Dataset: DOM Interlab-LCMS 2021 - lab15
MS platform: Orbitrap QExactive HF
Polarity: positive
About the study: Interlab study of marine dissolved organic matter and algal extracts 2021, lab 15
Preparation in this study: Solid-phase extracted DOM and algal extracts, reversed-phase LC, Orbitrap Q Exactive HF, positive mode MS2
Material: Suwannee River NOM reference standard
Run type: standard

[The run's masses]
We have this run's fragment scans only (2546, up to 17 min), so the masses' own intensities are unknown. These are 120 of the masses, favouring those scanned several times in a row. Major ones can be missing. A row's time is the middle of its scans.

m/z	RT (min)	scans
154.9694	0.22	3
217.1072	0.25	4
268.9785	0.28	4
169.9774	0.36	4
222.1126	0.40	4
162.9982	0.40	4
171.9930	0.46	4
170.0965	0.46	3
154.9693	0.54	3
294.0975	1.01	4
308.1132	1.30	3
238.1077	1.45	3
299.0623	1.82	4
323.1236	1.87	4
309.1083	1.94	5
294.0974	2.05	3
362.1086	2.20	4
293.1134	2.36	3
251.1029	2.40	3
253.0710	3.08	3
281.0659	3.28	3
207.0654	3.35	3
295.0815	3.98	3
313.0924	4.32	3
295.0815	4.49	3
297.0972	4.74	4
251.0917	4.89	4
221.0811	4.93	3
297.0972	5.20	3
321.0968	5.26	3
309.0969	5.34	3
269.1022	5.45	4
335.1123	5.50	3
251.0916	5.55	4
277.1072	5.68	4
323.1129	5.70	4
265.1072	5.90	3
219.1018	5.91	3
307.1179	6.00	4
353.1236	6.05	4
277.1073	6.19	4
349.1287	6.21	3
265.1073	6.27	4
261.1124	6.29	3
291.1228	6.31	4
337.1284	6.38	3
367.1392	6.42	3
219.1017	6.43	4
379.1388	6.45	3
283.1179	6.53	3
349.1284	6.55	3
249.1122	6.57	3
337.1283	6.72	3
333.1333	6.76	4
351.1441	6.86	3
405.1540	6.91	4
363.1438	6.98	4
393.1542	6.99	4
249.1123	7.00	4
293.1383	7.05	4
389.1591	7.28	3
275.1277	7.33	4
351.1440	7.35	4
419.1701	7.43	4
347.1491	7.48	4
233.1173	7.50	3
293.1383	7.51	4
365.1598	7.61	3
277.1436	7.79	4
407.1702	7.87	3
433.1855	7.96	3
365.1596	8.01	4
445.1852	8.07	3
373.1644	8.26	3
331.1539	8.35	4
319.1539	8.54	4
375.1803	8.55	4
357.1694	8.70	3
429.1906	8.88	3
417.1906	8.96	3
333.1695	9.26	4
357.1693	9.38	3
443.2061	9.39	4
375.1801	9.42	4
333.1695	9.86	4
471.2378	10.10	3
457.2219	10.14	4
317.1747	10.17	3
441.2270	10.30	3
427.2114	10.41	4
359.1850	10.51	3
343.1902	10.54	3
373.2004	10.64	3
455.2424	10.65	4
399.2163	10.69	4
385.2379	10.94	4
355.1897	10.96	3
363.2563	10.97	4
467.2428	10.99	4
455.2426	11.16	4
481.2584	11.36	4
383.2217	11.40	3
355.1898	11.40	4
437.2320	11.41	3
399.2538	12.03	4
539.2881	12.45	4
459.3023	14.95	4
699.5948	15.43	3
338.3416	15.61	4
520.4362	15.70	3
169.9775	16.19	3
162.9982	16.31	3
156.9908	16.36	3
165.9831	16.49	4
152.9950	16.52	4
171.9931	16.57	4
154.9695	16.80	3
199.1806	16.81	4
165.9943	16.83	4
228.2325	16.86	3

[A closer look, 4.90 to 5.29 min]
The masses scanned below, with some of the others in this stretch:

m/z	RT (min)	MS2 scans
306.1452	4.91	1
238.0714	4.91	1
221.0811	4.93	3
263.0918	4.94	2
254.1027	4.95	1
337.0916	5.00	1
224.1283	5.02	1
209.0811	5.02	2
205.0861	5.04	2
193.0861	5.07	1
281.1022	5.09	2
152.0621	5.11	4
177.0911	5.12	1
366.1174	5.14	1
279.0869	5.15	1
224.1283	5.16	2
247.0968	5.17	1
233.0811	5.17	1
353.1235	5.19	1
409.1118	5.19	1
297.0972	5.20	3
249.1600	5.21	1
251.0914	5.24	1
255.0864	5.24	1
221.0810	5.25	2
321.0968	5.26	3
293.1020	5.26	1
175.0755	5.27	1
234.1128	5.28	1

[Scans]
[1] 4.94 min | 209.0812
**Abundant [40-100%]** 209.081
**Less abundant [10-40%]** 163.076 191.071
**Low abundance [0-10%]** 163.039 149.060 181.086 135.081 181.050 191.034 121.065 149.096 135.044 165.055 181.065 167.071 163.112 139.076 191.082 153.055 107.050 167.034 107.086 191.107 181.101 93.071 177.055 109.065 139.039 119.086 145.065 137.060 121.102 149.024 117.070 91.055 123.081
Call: Ion formula C11H13O4+; adduct and structure open.
Annotated peaks: m/z 209.081 C11H13O4+ (precursor); m/z 191.071 C11H11O3+; m/z 181.086 C10H13O3+; m/z 181.050 C9H9O4+; m/z 177.055 C10H9O3+; m/z 167.071 C9H11O3+; m/z 167.034 C8H7O4+; m/z 165.055 C9H9O3+; m/z 163.076 C10H11O2+; m/z 163.039 C9H7O3+; m/z 153.055 C8H9O3+; m/z 149.060 C9H9O2+; m/z 149.024 C8H5O3+; m/z 145.065 C10H9O+; m/z 139.076 C8H11O2+; m/z 139.039 C7H7O3+; m/z 137.060 C8H9O2+; m/z 135.081 C9H11O+; m/z 135.044 C8H7O2+; m/z 123.081 C8H11O+; m/z 121.102 C9H13+; m/z 121.065 C8H9O+; m/z 119.086 C9H11+; m/z 117.070 C9H9+; m/z 109.065 C7H9O+; m/z 107.086 C8H11+; m/z 107.050 C7H7O+; m/z 93.071 C7H9+; m/z 91.055 C7H7+

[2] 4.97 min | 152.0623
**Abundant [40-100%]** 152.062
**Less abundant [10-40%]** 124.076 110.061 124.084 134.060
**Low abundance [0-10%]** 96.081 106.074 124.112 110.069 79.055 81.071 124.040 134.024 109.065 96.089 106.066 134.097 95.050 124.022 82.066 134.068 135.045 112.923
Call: No confident formula. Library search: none.

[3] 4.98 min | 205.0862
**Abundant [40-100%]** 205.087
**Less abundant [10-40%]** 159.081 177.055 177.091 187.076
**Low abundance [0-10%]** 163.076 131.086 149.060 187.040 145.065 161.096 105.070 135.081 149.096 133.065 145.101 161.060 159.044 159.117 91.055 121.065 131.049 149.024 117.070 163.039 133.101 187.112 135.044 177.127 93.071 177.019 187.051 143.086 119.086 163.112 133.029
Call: Ion formula C12H13O3+; adduct and structure open. Possibly formed in the source.
Annotated peaks: m/z 205.087 C12H13O3+ (precursor); m/z 187.076 C12H11O2+; m/z 177.091 C11H13O2+; m/z 177.055 C10H9O3+; m/z 163.076 C10H11O2+; m/z 163.039 C9H7O3+; m/z 161.096 C11H13O+; m/z 161.060 C10H9O2+; m/z 159.081 C11H11O+; m/z 159.044 C10H7O2+; m/z 149.096 C10H13O+; m/z 149.060 C9H9O2+; m/z 149.024 C8H5O3+; m/z 145.065 C10H9O+; m/z 143.086 C11H11+; m/z 135.081 C9H11O+; m/z 135.044 C8H7O2+; m/z 133.101 C10H13+; m/z 133.065 C9H9O+; m/z 133.029 C8H5O2+; m/z 131.086 C10H11+; m/z 131.049 C9H7O+; m/z 121.065 C8H9O+; m/z 119.086 C9H11+; m/z 117.070 C9H9+; m/z 105.070 C8H9+; m/z 93.071 C7H9+; m/z 91.055 C7H7+

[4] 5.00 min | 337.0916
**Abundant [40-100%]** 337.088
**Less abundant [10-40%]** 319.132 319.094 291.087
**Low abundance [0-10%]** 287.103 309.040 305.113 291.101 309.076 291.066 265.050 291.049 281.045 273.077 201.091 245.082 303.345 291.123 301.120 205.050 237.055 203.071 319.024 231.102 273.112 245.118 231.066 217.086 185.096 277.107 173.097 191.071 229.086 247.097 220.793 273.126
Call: Precursor loses CH2O2 to 291.087, CH2O2 + H2O to 273.077, C5H8O4 to 205.050. No confident formula. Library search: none.

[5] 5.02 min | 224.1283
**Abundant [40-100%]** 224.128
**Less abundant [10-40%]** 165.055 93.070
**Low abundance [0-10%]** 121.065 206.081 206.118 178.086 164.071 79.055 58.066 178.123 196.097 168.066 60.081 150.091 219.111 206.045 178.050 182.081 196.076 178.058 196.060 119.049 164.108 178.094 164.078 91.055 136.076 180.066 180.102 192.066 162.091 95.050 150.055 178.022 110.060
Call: Ion formula C12H18NO3+; adduct and structure open.
Annotated peaks: m/z 224.128 C12H18NO3+ (precursor); m/z 206.118 C12H16NO2+; m/z 196.097 C10H14NO3+; m/z 182.081 C9H12NO3+; m/z 178.123 C11H16NO+; m/z 178.086 C10H12NO2+; m/z 168.066 C8H10NO3+; m/z 165.055 C9H9O3+; m/z 164.071 C9H10NO2+; m/z 150.091 C9H12NO+; m/z 121.065 C8H9O+; m/z 93.070 C7H9+; m/z 79.055 C6H7+; m/z 60.081 C3H10N+; m/z 58.066 C3H8N+

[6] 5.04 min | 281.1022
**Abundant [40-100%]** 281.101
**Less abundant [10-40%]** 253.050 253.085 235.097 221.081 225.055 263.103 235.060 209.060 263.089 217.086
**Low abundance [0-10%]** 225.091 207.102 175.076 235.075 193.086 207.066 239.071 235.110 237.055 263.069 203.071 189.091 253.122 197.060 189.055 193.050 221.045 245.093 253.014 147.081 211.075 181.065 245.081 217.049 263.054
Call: Precursor loses CH2O2 to 235.097, C2H6O to 235.060, C2H4O2 to 221.081, CH2O2 + H2O to 217.086. No confident formula. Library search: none.

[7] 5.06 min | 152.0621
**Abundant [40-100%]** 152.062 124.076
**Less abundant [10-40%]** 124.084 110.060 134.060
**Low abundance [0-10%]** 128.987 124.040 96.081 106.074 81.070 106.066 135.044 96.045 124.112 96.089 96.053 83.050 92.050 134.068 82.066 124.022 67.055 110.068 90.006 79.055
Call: No confident formula. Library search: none.

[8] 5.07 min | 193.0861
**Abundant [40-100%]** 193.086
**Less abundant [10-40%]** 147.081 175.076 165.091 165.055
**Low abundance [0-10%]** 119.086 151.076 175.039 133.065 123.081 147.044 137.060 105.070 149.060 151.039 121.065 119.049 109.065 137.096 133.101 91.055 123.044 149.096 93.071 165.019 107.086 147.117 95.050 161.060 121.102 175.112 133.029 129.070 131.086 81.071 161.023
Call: Ion formula C11H13O3+; adduct and structure open.
Annotated peaks: m/z 193.086 C11H13O3+ (precursor); m/z 175.076 C11H11O2+; m/z 165.091 C10H13O2+; m/z 165.055 C9H9O3+; m/z 161.060 C10H9O2+; m/z 151.076 C9H11O2+; m/z 151.039 C8H7O3+; m/z 149.096 C10H13O+; m/z 149.060 C9H9O2+; m/z 147.081 C10H11O+; m/z 147.044 C9H7O2+; m/z 137.096 C9H13O+; m/z 137.060 C8H9O2+; m/z 133.065 C9H9O+; m/z 133.029 C8H5O2+; m/z 131.086 C10H11+; m/z 129.070 C10H9+; m/z 123.081 C8H11O+; m/z 123.044 C7H7O2+; m/z 121.102 C9H13+; m/z 121.065 C8H9O+; m/z 119.086 C9H11+; m/z 119.049 C8H7O+; m/z 109.065 C7H9O+; m/z 107.086 C8H11+; m/z 105.070 C8H9+; m/z 95.050 C6H7O+; m/z 93.071 C7H9+; m/z 91.055 C7H7+; m/z 81.071 C6H9+

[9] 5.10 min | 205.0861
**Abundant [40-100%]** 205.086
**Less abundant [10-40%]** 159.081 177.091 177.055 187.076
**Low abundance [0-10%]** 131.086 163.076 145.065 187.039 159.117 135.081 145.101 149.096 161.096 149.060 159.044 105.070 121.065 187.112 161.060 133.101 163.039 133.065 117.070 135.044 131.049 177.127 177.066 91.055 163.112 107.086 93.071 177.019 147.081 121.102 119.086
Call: Ion formula C12H13O3+; adduct and structure open. Possibly formed in the source.
Annotated peaks: m/z 205.086 C12H13O3+ (precursor); m/z 187.076 C12H11O2+; m/z 177.091 C11H13O2+; m/z 177.055 C10H9O3+; m/z 163.076 C10H11O2+; m/z 163.039 C9H7O3+; m/z 161.096 C11H13O+; m/z 161.060 C10H9O2+; m/z 159.081 C11H11O+; m/z 159.044 C10H7O2+; m/z 149.096 C10H13O+; m/z 149.060 C9H9O2+; m/z 147.081 C10H11O+; m/z 145.065 C10H9O+; m/z 135.081 C9H11O+; m/z 135.044 C8H7O2+; m/z 133.101 C10H13+; m/z 133.065 C9H9O+; m/z 131.086 C10H11+; m/z 131.049 C9H7O+; m/z 121.102 C9H13+; m/z 121.065 C8H9O+; m/z 119.086 C9H11+; m/z 117.070 C9H9+; m/z 107.086 C8H11+; m/z 105.070 C8H9+; m/z 93.071 C7H9+; m/z 91.055 C7H7+

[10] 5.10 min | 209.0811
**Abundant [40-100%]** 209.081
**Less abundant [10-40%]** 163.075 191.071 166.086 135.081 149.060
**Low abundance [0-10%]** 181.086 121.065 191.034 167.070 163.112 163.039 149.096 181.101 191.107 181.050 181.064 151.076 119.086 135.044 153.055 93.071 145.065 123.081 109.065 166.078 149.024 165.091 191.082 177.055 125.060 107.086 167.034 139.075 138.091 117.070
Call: Ion formula C11H13O4+; adduct and structure open.
Annotated peaks: m/z 209.081 C11H13O4+ (precursor); m/z 191.071 C11H11O3+; m/z 181.086 C10H13O3+; m/z 181.050 C9H9O4+; m/z 177.055 C10H9O3+; m/z 167.070 C9H11O3+; m/z 167.034 C8H7O4+; m/z 165.091 C10H13O2+; m/z 163.075 C10H11O2+; m/z 163.039 C9H7O3+; m/z 153.055 C8H9O3+; m/z 151.076 C9H11O2+; m/z 149.060 C9H9O2+; m/z 149.024 C8H5O3+; m/z 145.065 C10H9O+; m/z 139.075 C8H11O2+; m/z 135.081 C9H11O+; m/z 135.044 C8H7O2+; m/z 125.060 C7H9O2+; m/z 123.081 C8H11O+; m/z 121.065 C8H9O+; m/z 119.086 C9H11+; m/z 117.070 C9H9+; m/z 109.065 C7H9O+; m/z 107.086 C8H11+; m/z 93.071 C7H9+

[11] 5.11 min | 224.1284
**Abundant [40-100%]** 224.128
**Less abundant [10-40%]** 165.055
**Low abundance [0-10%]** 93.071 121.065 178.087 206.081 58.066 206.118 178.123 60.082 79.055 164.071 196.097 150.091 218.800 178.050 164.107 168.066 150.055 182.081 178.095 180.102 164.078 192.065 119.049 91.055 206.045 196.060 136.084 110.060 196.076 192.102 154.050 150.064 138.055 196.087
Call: Ion formula C12H18NO3+; adduct and structure open.
Annotated peaks: m/z 224.128 C12H18NO3+ (precursor); m/z 206.118 C12H16NO2+; m/z 196.097 C10H14NO3+; m/z 182.081 C9H12NO3+; m/z 178.123 C11H16NO+; m/z 178.087 C10H12NO2+; m/z 168.066 C8H10NO3+; m/z 165.055 C9H9O3+; m/z 164.107 C10H14NO+; m/z 164.071 C9H10NO2+; m/z 150.091 C9H12NO+; m/z 150.055 C8H8NO2+; m/z 121.065 C8H9O+; m/z 93.071 C7H9+; m/z 79.055 C6H7+; m/z 60.082 C3H10N+; m/z 58.066 C3H8N+

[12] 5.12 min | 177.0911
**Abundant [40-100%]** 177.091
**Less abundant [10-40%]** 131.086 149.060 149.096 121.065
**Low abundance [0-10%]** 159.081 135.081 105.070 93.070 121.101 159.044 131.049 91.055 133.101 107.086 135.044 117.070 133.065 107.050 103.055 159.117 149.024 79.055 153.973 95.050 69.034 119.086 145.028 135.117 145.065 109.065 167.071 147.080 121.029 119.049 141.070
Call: Ion formula C11H13O2+; adduct and structure open.
Annotated peaks: m/z 177.091 C11H13O2+ (precursor); m/z 159.081 C11H11O+; m/z 149.096 C10H13O+; m/z 149.060 C9H9O2+; m/z 147.080 C10H11O+; m/z 145.065 C10H9O+; m/z 135.081 C9H11O+; m/z 135.044 C8H7O2+; m/z 133.101 C10H13+; m/z 133.065 C9H9O+; m/z 131.086 C10H11+; m/z 131.049 C9H7O+; m/z 121.101 C9H13+; m/z 121.065 C8H9O+; m/z 121.029 C7H5O2+; m/z 119.086 C9H11+; m/z 117.070 C9H9+; m/z 109.065 C7H9O+; m/z 107.086 C8H11+; m/z 107.050 C7H7O+; m/z 105.070 C8H9+; m/z 103.055 C8H7+; m/z 95.050 C6H7O+; m/z 93.070 C7H9+; m/z 91.055 C7H7+; m/z 79.055 C6H7+; m/z 69.034 C4H5O+

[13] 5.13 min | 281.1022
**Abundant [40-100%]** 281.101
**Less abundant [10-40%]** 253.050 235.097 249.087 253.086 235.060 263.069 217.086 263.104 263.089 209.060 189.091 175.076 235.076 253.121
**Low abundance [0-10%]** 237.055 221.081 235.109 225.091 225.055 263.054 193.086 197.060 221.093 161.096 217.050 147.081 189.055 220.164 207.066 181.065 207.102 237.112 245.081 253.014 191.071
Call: Precursor loses CH2O2 to 235.097, C2H4O2 to 221.081, CH2O2 + H2O to 217.086, C2H2O3 to 207.102. No confident formula. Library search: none.

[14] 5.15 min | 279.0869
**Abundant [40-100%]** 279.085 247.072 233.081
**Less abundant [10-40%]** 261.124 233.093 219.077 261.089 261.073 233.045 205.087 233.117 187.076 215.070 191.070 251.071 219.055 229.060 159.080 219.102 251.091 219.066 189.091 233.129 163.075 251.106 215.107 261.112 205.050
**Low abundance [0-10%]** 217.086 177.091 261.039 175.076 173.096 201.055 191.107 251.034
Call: Ion formula C14H15O6+; adduct and structure open.

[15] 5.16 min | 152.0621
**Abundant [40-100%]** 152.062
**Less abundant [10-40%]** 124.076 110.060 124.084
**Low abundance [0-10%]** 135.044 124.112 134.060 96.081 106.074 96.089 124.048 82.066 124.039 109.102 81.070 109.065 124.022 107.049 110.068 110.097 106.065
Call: No confident formula. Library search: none.

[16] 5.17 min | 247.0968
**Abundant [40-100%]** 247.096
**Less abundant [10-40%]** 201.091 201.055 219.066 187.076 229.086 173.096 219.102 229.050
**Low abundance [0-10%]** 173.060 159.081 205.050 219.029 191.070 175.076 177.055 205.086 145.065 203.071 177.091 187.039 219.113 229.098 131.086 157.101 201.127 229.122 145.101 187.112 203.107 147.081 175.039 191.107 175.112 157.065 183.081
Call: Ion formula C14H15O4+; adduct and structure open.
Annotated peaks: m/z 247.096 C14H15O4+ (precursor); m/z 229.086 C14H13O3+; m/z 219.102 C13H15O3+; m/z 219.066 C12H11O4+; m/z 205.086 C12H13O3+; m/z 205.050 C11H9O4+; m/z 203.107 C13H15O2+; m/z 203.071 C12H11O3+; m/z 201.091 C13H13O2+; m/z 201.055 C12H9O3+; m/z 191.107 C12H15O2+; m/z 191.070 C11H11O3+; m/z 187.076 C12H11O2+; m/z 187.039 C11H7O3+; m/z 183.081 C13H11O+; m/z 177.091 C11H13O2+; m/z 177.055 C10H9O3+; m/z 175.112 C12H15O+; m/z 175.076 C11H11O2+; m/z 175.039 C10H7O3+; m/z 173.096 C12H13O+; m/z 173.060 C11H9O2+; m/z 159.081 C11H11O+; m/z 157.101 C12H13+; m/z 157.065 C11H9O+; m/z 147.081 C10H11O+; m/z 145.101 C11H13+; m/z 145.065 C10H9O+; m/z 131.086 C10H11+

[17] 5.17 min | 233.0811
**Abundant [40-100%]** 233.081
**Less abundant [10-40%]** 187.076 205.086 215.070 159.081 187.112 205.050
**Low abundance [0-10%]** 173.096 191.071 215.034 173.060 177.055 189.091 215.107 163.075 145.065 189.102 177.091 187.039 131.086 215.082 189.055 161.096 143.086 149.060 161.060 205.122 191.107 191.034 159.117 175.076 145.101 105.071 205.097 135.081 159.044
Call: Ion formula C13H13O4+; adduct and structure open.
Annotated peaks: m/z 233.081 C13H13O4+ (precursor); m/z 215.070 C13H11O3+; m/z 205.086 C12H13O3+; m/z 205.050 C11H9O4+; m/z 191.071 C11H11O3+; m/z 191.034 C10H7O4+; m/z 189.091 C12H13O2+; m/z 189.055 C11H9O3+; m/z 187.076 C12H11O2+; m/z 187.039 C11H7O3+; m/z 177.091 C11H13O2+; m/z 177.055 C10H9O3+; m/z 175.076 C11H11O2+; m/z 173.060 C11H9O2+; m/z 163.075 C10H11O2+; m/z 161.096 C11H13O+; m/z 161.060 C10H9O2+; m/z 159.081 C11H11O+; m/z 159.044 C10H7O2+; m/z 149.060 C9H9O2+; m/z 145.101 C11H13+; m/z 145.065 C10H9O+; m/z 143.086 C11H11+; m/z 135.081 C9H11O+; m/z 131.086 C10H11+; m/z 105.071 C8H9+

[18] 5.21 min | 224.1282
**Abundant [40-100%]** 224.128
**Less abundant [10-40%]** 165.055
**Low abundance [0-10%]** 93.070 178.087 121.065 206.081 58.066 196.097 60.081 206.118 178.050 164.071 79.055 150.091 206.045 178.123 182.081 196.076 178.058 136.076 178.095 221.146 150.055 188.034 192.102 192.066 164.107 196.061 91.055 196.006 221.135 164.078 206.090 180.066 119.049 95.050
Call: Ion formula C12H18NO3+; adduct and structure open.
Annotated peaks: m/z 224.128 C12H18NO3+ (precursor); m/z 206.118 C12H16NO2+; m/z 196.097 C10H14NO3+; m/z 182.081 C9H12NO3+; m/z 178.123 C11H16NO+; m/z 178.087 C10H12NO2+; m/z 165.055 C9H9O3+; m/z 164.071 C9H10NO2+; m/z 150.091 C9H12NO+; m/z 150.055 C8H8NO2+; m/z 136.076 C8H10NO+; m/z 121.065 C8H9O+; m/z 93.070 C7H9+; m/z 79.055 C6H7+; m/z 60.081 C3H10N+; m/z 58.066 C3H8N+

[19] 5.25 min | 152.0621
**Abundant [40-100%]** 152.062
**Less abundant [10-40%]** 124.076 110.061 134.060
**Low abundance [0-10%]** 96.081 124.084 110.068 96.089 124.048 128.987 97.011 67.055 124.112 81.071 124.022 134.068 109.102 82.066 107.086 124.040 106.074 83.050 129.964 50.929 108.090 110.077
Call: No confident formula. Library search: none.

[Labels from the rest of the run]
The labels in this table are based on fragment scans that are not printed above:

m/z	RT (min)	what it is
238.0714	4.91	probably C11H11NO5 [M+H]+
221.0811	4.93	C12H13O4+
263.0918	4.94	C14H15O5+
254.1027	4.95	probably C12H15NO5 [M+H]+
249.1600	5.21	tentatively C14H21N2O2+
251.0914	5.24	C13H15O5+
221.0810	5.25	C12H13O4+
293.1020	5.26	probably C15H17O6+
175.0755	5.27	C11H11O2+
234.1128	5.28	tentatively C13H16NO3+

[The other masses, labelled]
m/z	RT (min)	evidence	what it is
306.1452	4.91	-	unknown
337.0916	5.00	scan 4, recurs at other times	unknown (perhaps background, or a peak's tail)
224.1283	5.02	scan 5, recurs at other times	C12H18NO3+ (perhaps background, or a peak's tail)
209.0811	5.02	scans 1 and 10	C11H13O4+
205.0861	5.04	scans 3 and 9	C12H13O3+
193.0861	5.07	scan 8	C11H13O3+
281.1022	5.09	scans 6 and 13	unknown
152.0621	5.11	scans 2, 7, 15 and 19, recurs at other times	unknown (perhaps background, or a peak's tail)
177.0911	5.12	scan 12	C11H13O2+
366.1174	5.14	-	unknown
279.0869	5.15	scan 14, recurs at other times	probably C14H15O6+ (perhaps background, or a peak's tail)
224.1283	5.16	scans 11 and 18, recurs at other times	C12H18NO3+ (perhaps background, or a peak's tail)
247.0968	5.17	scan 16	C14H15O4+
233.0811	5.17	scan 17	C13H13O4+
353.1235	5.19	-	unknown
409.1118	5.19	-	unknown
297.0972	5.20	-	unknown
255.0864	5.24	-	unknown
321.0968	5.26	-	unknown